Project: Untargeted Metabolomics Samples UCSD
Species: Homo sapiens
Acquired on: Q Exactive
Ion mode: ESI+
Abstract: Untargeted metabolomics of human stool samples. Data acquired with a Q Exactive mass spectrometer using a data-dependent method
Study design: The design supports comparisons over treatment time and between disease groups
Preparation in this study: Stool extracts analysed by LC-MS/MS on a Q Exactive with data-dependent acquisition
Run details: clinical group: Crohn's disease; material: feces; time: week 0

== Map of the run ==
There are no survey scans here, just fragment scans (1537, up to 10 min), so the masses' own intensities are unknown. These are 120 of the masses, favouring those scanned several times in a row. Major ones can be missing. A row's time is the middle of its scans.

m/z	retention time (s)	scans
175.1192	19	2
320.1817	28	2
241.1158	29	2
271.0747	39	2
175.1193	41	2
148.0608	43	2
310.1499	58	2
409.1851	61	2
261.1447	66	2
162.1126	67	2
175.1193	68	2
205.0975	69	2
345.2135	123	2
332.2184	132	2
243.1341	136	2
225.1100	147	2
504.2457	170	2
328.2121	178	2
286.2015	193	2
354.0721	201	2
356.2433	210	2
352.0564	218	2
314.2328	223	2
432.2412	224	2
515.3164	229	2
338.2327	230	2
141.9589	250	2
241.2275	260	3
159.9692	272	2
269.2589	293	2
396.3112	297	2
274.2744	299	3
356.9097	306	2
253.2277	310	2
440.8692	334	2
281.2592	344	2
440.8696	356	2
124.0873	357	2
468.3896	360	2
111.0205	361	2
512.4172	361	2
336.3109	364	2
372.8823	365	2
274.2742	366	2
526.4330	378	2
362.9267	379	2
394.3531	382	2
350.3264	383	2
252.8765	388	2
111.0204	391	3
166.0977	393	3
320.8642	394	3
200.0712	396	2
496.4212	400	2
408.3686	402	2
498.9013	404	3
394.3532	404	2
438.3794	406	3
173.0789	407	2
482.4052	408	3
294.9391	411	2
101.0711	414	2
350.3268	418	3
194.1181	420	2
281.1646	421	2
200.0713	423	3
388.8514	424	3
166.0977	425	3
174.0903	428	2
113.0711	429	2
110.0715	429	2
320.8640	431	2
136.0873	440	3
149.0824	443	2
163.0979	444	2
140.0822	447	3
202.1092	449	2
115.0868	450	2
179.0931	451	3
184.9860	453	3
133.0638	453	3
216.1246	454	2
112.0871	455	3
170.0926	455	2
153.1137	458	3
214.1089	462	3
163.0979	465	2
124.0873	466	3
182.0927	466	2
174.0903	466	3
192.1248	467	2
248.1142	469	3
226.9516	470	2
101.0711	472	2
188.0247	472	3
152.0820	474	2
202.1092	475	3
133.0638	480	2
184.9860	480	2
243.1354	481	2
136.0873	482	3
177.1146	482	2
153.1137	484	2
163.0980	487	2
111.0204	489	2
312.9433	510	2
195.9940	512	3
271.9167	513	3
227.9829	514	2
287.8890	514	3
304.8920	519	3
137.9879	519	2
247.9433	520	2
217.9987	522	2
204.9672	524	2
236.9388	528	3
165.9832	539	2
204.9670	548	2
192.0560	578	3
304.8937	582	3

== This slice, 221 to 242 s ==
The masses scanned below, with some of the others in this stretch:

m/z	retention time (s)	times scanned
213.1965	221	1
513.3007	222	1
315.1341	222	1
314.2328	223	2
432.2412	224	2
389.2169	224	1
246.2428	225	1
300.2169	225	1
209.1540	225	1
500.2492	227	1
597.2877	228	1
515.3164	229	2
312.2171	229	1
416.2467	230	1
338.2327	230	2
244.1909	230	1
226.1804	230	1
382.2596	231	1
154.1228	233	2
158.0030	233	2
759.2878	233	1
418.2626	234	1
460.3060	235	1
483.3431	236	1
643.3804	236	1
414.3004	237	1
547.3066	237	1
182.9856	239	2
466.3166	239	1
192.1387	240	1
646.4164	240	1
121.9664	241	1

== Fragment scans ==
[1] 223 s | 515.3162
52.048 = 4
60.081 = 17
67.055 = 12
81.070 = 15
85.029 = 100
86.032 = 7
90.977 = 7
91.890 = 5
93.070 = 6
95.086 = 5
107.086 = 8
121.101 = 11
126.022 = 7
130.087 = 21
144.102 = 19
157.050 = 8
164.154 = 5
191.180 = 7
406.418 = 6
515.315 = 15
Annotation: Tentative formulas, best first: C26H47N2O6S+, score 0.17. Small ions: 157.050 C7H9O4+, 144.102 C7H14NO2+, 130.087 C6H12NO2+, 121.101 C9H13+, 107.086 C8H11+, 95.086 C7H11+, 93.070 C7H9+, 85.029 C4H5O2+, 81.070 C6H9+, 67.055 C5H7+, 60.081 C3H10N+.

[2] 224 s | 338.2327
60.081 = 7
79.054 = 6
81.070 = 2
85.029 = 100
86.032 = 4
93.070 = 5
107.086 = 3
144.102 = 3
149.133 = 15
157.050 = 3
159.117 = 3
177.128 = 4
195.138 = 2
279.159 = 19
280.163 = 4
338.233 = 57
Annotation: Fragments are those of a acylcarnitine. Mass fits CAR 12:3, C19H31NO4, as [M+H]+.
Peaks:
  m/z 338.233 C19H32NO4+ (precursor)
  m/z 279.159 C16H23O4+ (loss of C3H9N)
  m/z 149.133 C11H17+
  m/z 93.070 C7H9+
  m/z 85.029 C4H5O2+
  m/z 79.054 C6H7+
  m/z 60.081 C3H10N+

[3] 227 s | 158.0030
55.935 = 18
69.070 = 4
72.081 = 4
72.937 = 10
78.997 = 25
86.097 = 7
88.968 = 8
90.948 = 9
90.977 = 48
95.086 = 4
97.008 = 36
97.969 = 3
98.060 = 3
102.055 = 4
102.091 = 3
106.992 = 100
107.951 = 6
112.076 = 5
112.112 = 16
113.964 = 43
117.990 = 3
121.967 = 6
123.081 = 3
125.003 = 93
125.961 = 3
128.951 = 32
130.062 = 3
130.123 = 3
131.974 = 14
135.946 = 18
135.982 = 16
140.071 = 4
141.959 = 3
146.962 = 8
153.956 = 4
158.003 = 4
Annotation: No annotation.

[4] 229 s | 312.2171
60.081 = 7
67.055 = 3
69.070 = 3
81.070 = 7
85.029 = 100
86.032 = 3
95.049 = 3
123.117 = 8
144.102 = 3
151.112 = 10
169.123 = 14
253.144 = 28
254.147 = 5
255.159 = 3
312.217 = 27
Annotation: acylcarnitine; CAR 10:2; C17H29NO4; [M+H]+. Double-bond position and branching are not determined.
Peaks:
  m/z 312.217 C17H30NO4+ (precursor)
  m/z 253.144 C14H21O4+ (loss of C3H9N)
  m/z 169.123 C10H17O2+
  m/z 151.112 C10H15O+
  m/z 123.117 C9H15+
  m/z 85.029 C4H5O2+
  m/z 81.070 C6H9+
  m/z 60.081 C3H10N+

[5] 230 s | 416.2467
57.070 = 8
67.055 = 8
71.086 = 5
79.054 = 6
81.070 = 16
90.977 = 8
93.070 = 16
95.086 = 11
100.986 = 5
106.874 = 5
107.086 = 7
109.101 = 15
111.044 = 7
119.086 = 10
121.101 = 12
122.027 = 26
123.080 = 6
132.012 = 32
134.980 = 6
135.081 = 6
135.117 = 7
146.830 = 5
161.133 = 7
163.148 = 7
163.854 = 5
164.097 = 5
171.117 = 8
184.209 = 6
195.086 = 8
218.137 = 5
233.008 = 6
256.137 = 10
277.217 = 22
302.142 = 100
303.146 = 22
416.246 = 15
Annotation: Tentative composition C21H38NO5S+. Estimated probability 0.57.
Peaks:
  m/z 416.246 C21H38NO5S+ (precursor)
  m/z 302.142 C14H24NO4S+
  m/z 277.217 C18H29O2+
  m/z 256.137 C13H22NO2S+
  m/z 171.117 C13H15+
  m/z 163.148 C12H19+
  m/z 161.133 C12H17+
  m/z 135.117 C10H15+
  m/z 135.081 C9H11O+
  m/z 132.012 C4H6NO2S+
  m/z 123.080 C8H11O+
  m/z 122.027 C3H8NO2S+
  m/z 121.101 C9H13+
  m/z 119.086 C9H11+
  m/z 111.044 C6H7O2+
  m/z 109.101 C8H13+
  m/z 107.086 C8H11+
  m/z 95.086 C7H11+
  m/z 93.070 C7H9+
  m/z 81.070 C6H9+
  m/z 79.054 C6H7+
  m/z 71.086 C5H11+
  m/z 67.055 C5H7+
  m/z 57.070 C4H9+

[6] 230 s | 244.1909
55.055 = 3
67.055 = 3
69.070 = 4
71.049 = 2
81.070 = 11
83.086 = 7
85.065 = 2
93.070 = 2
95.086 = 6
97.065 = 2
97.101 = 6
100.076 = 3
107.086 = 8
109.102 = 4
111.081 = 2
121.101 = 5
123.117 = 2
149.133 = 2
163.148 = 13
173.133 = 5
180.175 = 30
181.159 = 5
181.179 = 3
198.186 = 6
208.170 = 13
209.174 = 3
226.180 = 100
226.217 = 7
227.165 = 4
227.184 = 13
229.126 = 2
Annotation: Ion C13H26NO3+, likely [M+H]+ of C13H25NO3; structure open. Estimated probability 0.97. Class: Fatty Acyls.
Candidates for C13H25NO3 [M+H]+, with the chance of each:
  13-amino-13-oxotridecanoic acid, NC(=O)CCCCCCCCCCCC(=O)O (in silico) 0.21
  not listed 0.79
Peaks:
  m/z 226.180 C13H24NO2+ (loss of H2O)
  m/z 208.170 C13H22NO+ (loss of 2 H2O)
  m/z 198.186 C12H24NO+ (loss of CH2O2)
  m/z 181.159 C12H21O+ (loss of CH5NO2)
  m/z 180.175 C12H22N+ (loss of CH2O2 + H2O)
  m/z 173.133 C13H17+
  m/z 163.148 C12H19+
  m/z 121.101 C9H13+
  m/z 107.086 C8H11+
  m/z 97.101 C7H13+
  m/z 95.086 C7H11+
  m/z 83.086 C6H11+
  m/z 81.070 C6H9+
  m/z 69.070 C5H9+

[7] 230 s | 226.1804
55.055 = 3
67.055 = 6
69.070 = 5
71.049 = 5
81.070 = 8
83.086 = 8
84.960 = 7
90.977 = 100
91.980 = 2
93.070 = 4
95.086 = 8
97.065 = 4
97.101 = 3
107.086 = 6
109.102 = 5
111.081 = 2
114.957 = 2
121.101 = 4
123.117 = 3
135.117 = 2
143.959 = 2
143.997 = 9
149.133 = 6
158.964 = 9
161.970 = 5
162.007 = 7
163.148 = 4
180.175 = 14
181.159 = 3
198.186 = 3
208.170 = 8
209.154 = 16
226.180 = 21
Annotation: Tentative composition C13H24NO2+. Some main peaks are unassigned, so the spectrum may be mixed.

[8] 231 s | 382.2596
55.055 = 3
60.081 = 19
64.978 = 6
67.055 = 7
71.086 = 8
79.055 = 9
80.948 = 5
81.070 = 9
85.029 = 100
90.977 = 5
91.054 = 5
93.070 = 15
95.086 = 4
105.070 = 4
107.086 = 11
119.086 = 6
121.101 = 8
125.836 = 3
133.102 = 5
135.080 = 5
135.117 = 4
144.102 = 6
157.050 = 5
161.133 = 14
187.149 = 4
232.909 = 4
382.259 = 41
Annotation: [M+H]+ of CAR 14:3;O, C21H35NO5 (rule-based lipid annotation). Only the carbons, unsaturation and extra oxygens of the chain are known.
Peaks:
  m/z 382.259 C21H36NO5+ (precursor)
  m/z 187.149 C14H19+
  m/z 161.133 C12H17+
  m/z 157.050 C7H9O4+
  m/z 144.102 C7H14NO2+
  m/z 135.117 C10H15+
  m/z 135.080 C9H11O+
  m/z 133.102 C10H13+
  m/z 121.101 C9H13+
  m/z 119.086 C9H11+
  m/z 107.086 C8H11+
  m/z 105.070 C8H9+
  m/z 95.086 C7H11+
  m/z 93.070 C7H9+
  m/z 91.054 C7H7+
  m/z 85.029 C4H5O2+
  m/z 81.070 C6H9+
  m/z 79.055 C6H7+
  m/z 71.086 C5H11+
  m/z 67.055 C5H7+
  m/z 60.081 C3H10N+

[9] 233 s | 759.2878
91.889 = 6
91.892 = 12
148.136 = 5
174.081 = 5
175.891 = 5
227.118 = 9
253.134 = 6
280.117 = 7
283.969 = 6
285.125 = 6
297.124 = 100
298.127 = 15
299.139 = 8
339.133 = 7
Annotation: Ion formula C39H43N4O12+; adduct and structure open. Estimated probability 0.95. Class: Tetrapyrroles and derivatives.
Peaks:
  m/z 299.139 C17H19N2O3+
  m/z 297.124 C17H17N2O3+
  m/z 253.134 C16H17N2O+
  m/z 227.118 C14H15N2O+

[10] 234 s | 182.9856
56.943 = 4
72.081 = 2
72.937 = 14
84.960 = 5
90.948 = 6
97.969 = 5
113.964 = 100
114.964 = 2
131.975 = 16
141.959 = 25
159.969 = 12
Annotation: Likely inorganic or metal-containing ion. Estimated probability 0.80.

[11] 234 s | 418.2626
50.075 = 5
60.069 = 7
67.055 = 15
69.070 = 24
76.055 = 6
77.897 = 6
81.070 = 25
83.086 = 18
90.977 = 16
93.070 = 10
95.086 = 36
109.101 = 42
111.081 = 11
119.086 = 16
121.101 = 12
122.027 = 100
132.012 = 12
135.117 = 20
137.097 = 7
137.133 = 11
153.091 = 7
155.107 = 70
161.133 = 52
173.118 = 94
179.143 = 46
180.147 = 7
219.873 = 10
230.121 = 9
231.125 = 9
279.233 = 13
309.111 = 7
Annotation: Ion C21H40NO5S+, likely [M+H]+ of C21H39NO5S; structure open. Estimated probability 0.91. Class: Fatty Acyls.
Peaks:
  m/z 279.233 C18H31O2+
  m/z 230.121 C11H20NO2S+
  m/z 179.143 C12H19O+
  m/z 173.118 C9H17O3+
  m/z 161.133 C12H17+
  m/z 155.107 C9H15O2+
  m/z 153.091 C9H13O2+
  m/z 137.133 C10H17+
  m/z 137.097 C9H13O+
  m/z 135.117 C10H15+
  m/z 132.012 C4H6NO2S+
  m/z 122.027 C3H8NO2S+
  m/z 121.101 C9H13+
  m/z 119.086 C9H11+
  m/z 111.081 C7H11O+
  m/z 109.101 C8H13+
  m/z 95.086 C7H11+
  m/z 93.070 C7H9+
  m/z 83.086 C6H11+
  m/z 81.070 C6H9+
  m/z 69.070 C5H9+
  m/z 67.055 C5H7+

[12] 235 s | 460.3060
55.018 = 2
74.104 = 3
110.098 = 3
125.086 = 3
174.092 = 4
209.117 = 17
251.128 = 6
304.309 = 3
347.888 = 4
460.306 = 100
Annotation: Tentative composition C27H42NO5+. Estimated probability 0.65.
Peaks:
  m/z 460.306 C27H42NO5+ (precursor)
  m/z 251.128 C14H19O4+
  m/z 209.117 C12H17O3+
  m/z 174.092 C11H12NO+
  m/z 55.018 C3H3O+

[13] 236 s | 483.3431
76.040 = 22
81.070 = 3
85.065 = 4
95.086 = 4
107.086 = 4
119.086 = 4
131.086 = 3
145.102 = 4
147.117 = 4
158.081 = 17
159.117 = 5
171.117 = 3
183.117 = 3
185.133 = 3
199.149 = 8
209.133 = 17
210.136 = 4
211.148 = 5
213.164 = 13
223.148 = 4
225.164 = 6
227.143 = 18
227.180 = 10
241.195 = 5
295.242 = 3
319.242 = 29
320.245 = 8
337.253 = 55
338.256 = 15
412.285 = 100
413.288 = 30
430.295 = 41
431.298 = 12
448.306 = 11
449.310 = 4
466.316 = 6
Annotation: [M+NH4]+, C26H43NO6, CC(CCC(=O)NCC(=O)O)C1CCC2C3C(O)CC4CC(O)CCC4(C)C3CC(O)C12C, glycocholic acid [level 2] Stereochemistry is not determined. Belongs to Steroids and steroid derivatives.
Peaks:
  m/z 430.295 C26H40NO4+ (loss of 2 H2O + NH3)
  m/z 412.285 C26H38NO3+
  m/z 337.253 C24H33O+
  m/z 319.242 C24H31+
  m/z 241.195 C18H25+
  m/z 227.180 C17H23+
  m/z 227.143 C16H19O+
  m/z 225.164 C17H21+
  m/z 223.148 C17H19+
  m/z 213.164 C16H21+
  m/z 211.148 C16H19+
  m/z 209.133 C16H17+
  m/z 199.149 C15H19+
  m/z 185.133 C14H17+
  m/z 159.117 C12H15+
  m/z 158.081 C7H12NO3+ from *C(C)CCC(=O)NCC(=O)O
  m/z 147.117 C11H15+
  m/z 145.102 C11H13+
  m/z 107.086 C8H11+
  m/z 95.086 C7H11+
  m/z 85.065 C5H9O+
  m/z 81.070 C6H9+
  m/z 76.040 C2H6NO2+

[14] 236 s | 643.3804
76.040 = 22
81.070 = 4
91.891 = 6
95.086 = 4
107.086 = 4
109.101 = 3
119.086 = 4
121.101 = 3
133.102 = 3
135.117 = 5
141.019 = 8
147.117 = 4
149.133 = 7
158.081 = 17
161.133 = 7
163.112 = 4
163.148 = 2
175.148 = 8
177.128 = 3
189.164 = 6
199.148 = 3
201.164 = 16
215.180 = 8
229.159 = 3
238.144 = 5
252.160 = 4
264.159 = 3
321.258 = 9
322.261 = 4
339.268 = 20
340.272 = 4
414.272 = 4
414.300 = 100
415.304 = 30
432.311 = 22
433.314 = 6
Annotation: Ion C32H55N2O11+, likely [M+NH4]+ of C32H51NO11; structure open. Estimated probability 0.94. Class: Steroids and steroid derivatives.
Peaks:
  m/z 432.311 C26H42NO4+
  m/z 414.300 C26H40NO3+
  m/z 339.268 C24H35O+
  m/z 321.258 C24H33+
  m/z 238.144 C13H20NO3+
  m/z 215.180 C16H23+
  m/z 201.164 C15H21+
  m/z 189.164 C14H21+
  m/z 175.148 C13H19+
  m/z 161.133 C12H17+
  m/z 158.081 C7H12NO3+
  m/z 149.133 C11H17+
  m/z 147.117 C11H15+
  m/z 141.019 C6H5O4+
  m/z 135.117 C10H15+
  m/z 95.086 C7H11+
  m/z 76.040 C2H6NO2+

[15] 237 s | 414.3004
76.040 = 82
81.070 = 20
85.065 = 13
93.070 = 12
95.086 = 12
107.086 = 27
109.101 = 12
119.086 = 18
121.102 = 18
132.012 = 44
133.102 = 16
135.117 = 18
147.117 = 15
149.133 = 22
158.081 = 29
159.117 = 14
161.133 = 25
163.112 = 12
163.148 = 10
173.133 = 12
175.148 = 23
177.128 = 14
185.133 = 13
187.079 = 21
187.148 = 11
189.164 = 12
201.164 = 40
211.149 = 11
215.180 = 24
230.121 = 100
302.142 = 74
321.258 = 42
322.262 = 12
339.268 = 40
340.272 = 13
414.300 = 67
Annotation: Ion formula C26H40NO3+; adduct and structure open. Estimated probability 1.00. Class: Steroids and steroid derivatives.
Peaks:
  m/z 414.300 C26H40NO3+ (precursor)
  m/z 339.268 C24H35O+ (loss of C2H5NO2)
  m/z 321.258 C24H33+ (loss of C2H7NO3)
  m/z 215.180 C16H23+
  m/z 211.149 C16H19+
  m/z 201.164 C15H21+
  m/z 189.164 C14H21+
  m/z 187.148 C14H19+
  m/z 185.133 C14H17+
  m/z 177.128 C12H17O+
  m/z 175.148 C13H19+
  m/z 173.133 C13H17+
  m/z 163.148 C12H19+
  m/z 163.112 C11H15O+
  m/z 161.133 C12H17+
  m/z 159.117 C12H15+
  m/z 158.081 C7H12NO3+
  m/z 149.133 C11H17+
  m/z 147.117 C11H15+
  m/z 135.117 C10H15+
  m/z 133.102 C10H13+
  m/z 121.102 C9H13+
  m/z 119.086 C9H11+
  m/z 109.101 C8H13+
  m/z 107.086 C8H11+
  m/z 95.086 C7H11+
  m/z 93.070 C7H9+
  m/z 85.065 C5H9O+
  m/z 81.070 C6H9+
  m/z 76.040 C2H6NO2+

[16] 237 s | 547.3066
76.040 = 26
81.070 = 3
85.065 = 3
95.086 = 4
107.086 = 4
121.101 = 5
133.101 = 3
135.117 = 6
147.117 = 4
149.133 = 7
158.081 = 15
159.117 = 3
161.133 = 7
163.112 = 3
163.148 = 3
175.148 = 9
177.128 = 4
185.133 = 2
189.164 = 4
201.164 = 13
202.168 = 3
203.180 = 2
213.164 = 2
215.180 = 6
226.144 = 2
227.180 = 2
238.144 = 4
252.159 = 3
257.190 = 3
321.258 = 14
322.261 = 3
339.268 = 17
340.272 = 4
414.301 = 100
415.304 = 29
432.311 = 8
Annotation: Ion formula C26H47N2O8S+; adduct and structure open.

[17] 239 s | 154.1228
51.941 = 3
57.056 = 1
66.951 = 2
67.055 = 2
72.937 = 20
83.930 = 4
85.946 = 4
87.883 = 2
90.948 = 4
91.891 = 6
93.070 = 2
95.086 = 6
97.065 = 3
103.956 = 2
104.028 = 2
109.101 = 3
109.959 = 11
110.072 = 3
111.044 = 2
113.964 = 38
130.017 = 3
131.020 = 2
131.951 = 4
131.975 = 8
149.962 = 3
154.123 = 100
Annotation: Likely inorganic or metal-containing ion. Estimated probability 0.80.

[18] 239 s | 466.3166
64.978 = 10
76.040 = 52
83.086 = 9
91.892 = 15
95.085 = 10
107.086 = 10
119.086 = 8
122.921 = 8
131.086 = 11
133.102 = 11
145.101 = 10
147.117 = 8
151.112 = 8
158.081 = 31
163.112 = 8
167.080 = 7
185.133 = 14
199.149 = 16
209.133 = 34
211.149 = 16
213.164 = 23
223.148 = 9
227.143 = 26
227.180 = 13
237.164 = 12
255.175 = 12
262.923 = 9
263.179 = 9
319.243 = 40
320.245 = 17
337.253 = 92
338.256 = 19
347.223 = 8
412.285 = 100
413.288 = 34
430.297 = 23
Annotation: Appears at about the same time as scan 13, and together they fit one molecule, C26H43NO6, as [M+NH4]+ there and [M+H]+ here. Level 3: C26H43NO6 | [M+H]+ | glycocholic acid or isomer | CC(CCC(=O)NCC(=O)O)C1CCC2C3C(O)CC4CC(O)CCC4(C)C3CC(O)C12C. Compound class: Lipids and lipid-like molecules > Steroids and steroid derivatives.
Peaks:
  m/z 430.297 C26H40NO4+ (loss of 2 H2O)
  m/z 412.285 C26H38NO3+ (loss of 3 H2O)
  m/z 337.253 C24H33O+
  m/z 319.243 C24H31+
  m/z 237.164 C18H21+
  m/z 227.180 C17H23+
  m/z 227.143 C16H19O+
  m/z 223.148 C17H19+
  m/z 213.164 C16H21+
  m/z 211.149 C16H19+
  m/z 209.133 C16H17+
  m/z 199.149 C15H19+
  m/z 185.133 C14H17+
  m/z 158.081 C7H12NO3+
  m/z 147.117 C11H15+
  m/z 145.101 C11H13+
  m/z 133.102 C10H13+
  m/z 131.086 C10H11+
  m/z 119.086 C9H11+
  m/z 107.086 C8H11+
  m/z 95.085 C7H11+
  m/z 76.040 C2H6NO2+

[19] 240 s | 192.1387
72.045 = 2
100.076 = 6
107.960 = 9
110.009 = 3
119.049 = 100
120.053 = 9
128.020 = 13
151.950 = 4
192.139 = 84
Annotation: Ion formula C12H18NO+; adduct and structure open. Estimated probability 1.00. Class: Benzene and substituted derivatives.
Peaks:
  m/z 192.139 C12H18NO+ (precursor)
  m/z 119.049 C8H7O+ (loss of C4H11N)
  m/z 100.076 C5H10NO+ (loss of C7H8)

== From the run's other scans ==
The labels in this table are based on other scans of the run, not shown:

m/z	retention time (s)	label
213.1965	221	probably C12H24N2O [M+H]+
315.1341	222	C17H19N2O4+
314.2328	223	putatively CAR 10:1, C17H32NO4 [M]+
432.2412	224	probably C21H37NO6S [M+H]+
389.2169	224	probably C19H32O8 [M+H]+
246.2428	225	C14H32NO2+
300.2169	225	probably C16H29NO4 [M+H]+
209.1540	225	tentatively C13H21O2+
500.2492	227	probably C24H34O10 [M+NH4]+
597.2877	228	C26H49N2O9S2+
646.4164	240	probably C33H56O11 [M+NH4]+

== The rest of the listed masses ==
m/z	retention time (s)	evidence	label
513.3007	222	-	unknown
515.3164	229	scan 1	unknown
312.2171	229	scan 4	CAR 10:2, C17H29NO4 [M+H]+
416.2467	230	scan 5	tentatively C21H38NO5S+
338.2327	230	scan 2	CAR 12:3, C19H31NO4 [M+H]+
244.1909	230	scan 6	probably C13H25NO3 [M+H]+
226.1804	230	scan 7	tentatively C13H24NO2+ (the spectrum may be mixed)
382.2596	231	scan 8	CAR 14:3;O, C21H35NO5 [M+H]+
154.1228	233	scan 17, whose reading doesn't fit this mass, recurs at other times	unknown (perhaps background, or a peak's tail)
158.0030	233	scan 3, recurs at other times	unknown (perhaps background, or a peak's tail)
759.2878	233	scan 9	C39H43N4O12+
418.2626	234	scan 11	probably C21H39NO5S [M+H]+
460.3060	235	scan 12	tentatively C27H42NO5+
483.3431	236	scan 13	putatively glycocholic acid, C26H43NO6 [M+NH4]+
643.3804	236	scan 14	probably C32H51NO11 [M+NH4]+
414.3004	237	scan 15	C26H40NO3+
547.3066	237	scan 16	probably C26H47N2O8S+
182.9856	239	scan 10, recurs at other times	probably an inorganic or metal-containing ion (perhaps background, or a peak's tail)
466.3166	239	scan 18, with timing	probably [M+H]+ of the molecule that gives 483.3431 (putatively glycocholic acid)
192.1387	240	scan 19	C12H18NO+
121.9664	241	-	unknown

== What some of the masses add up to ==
- At 236 s, 2 masses probably come from one molecule, putatively glycocholic acid (C26H43NO6): 483.3431 [M+NH4]+ and 466.3166 [M+H]+.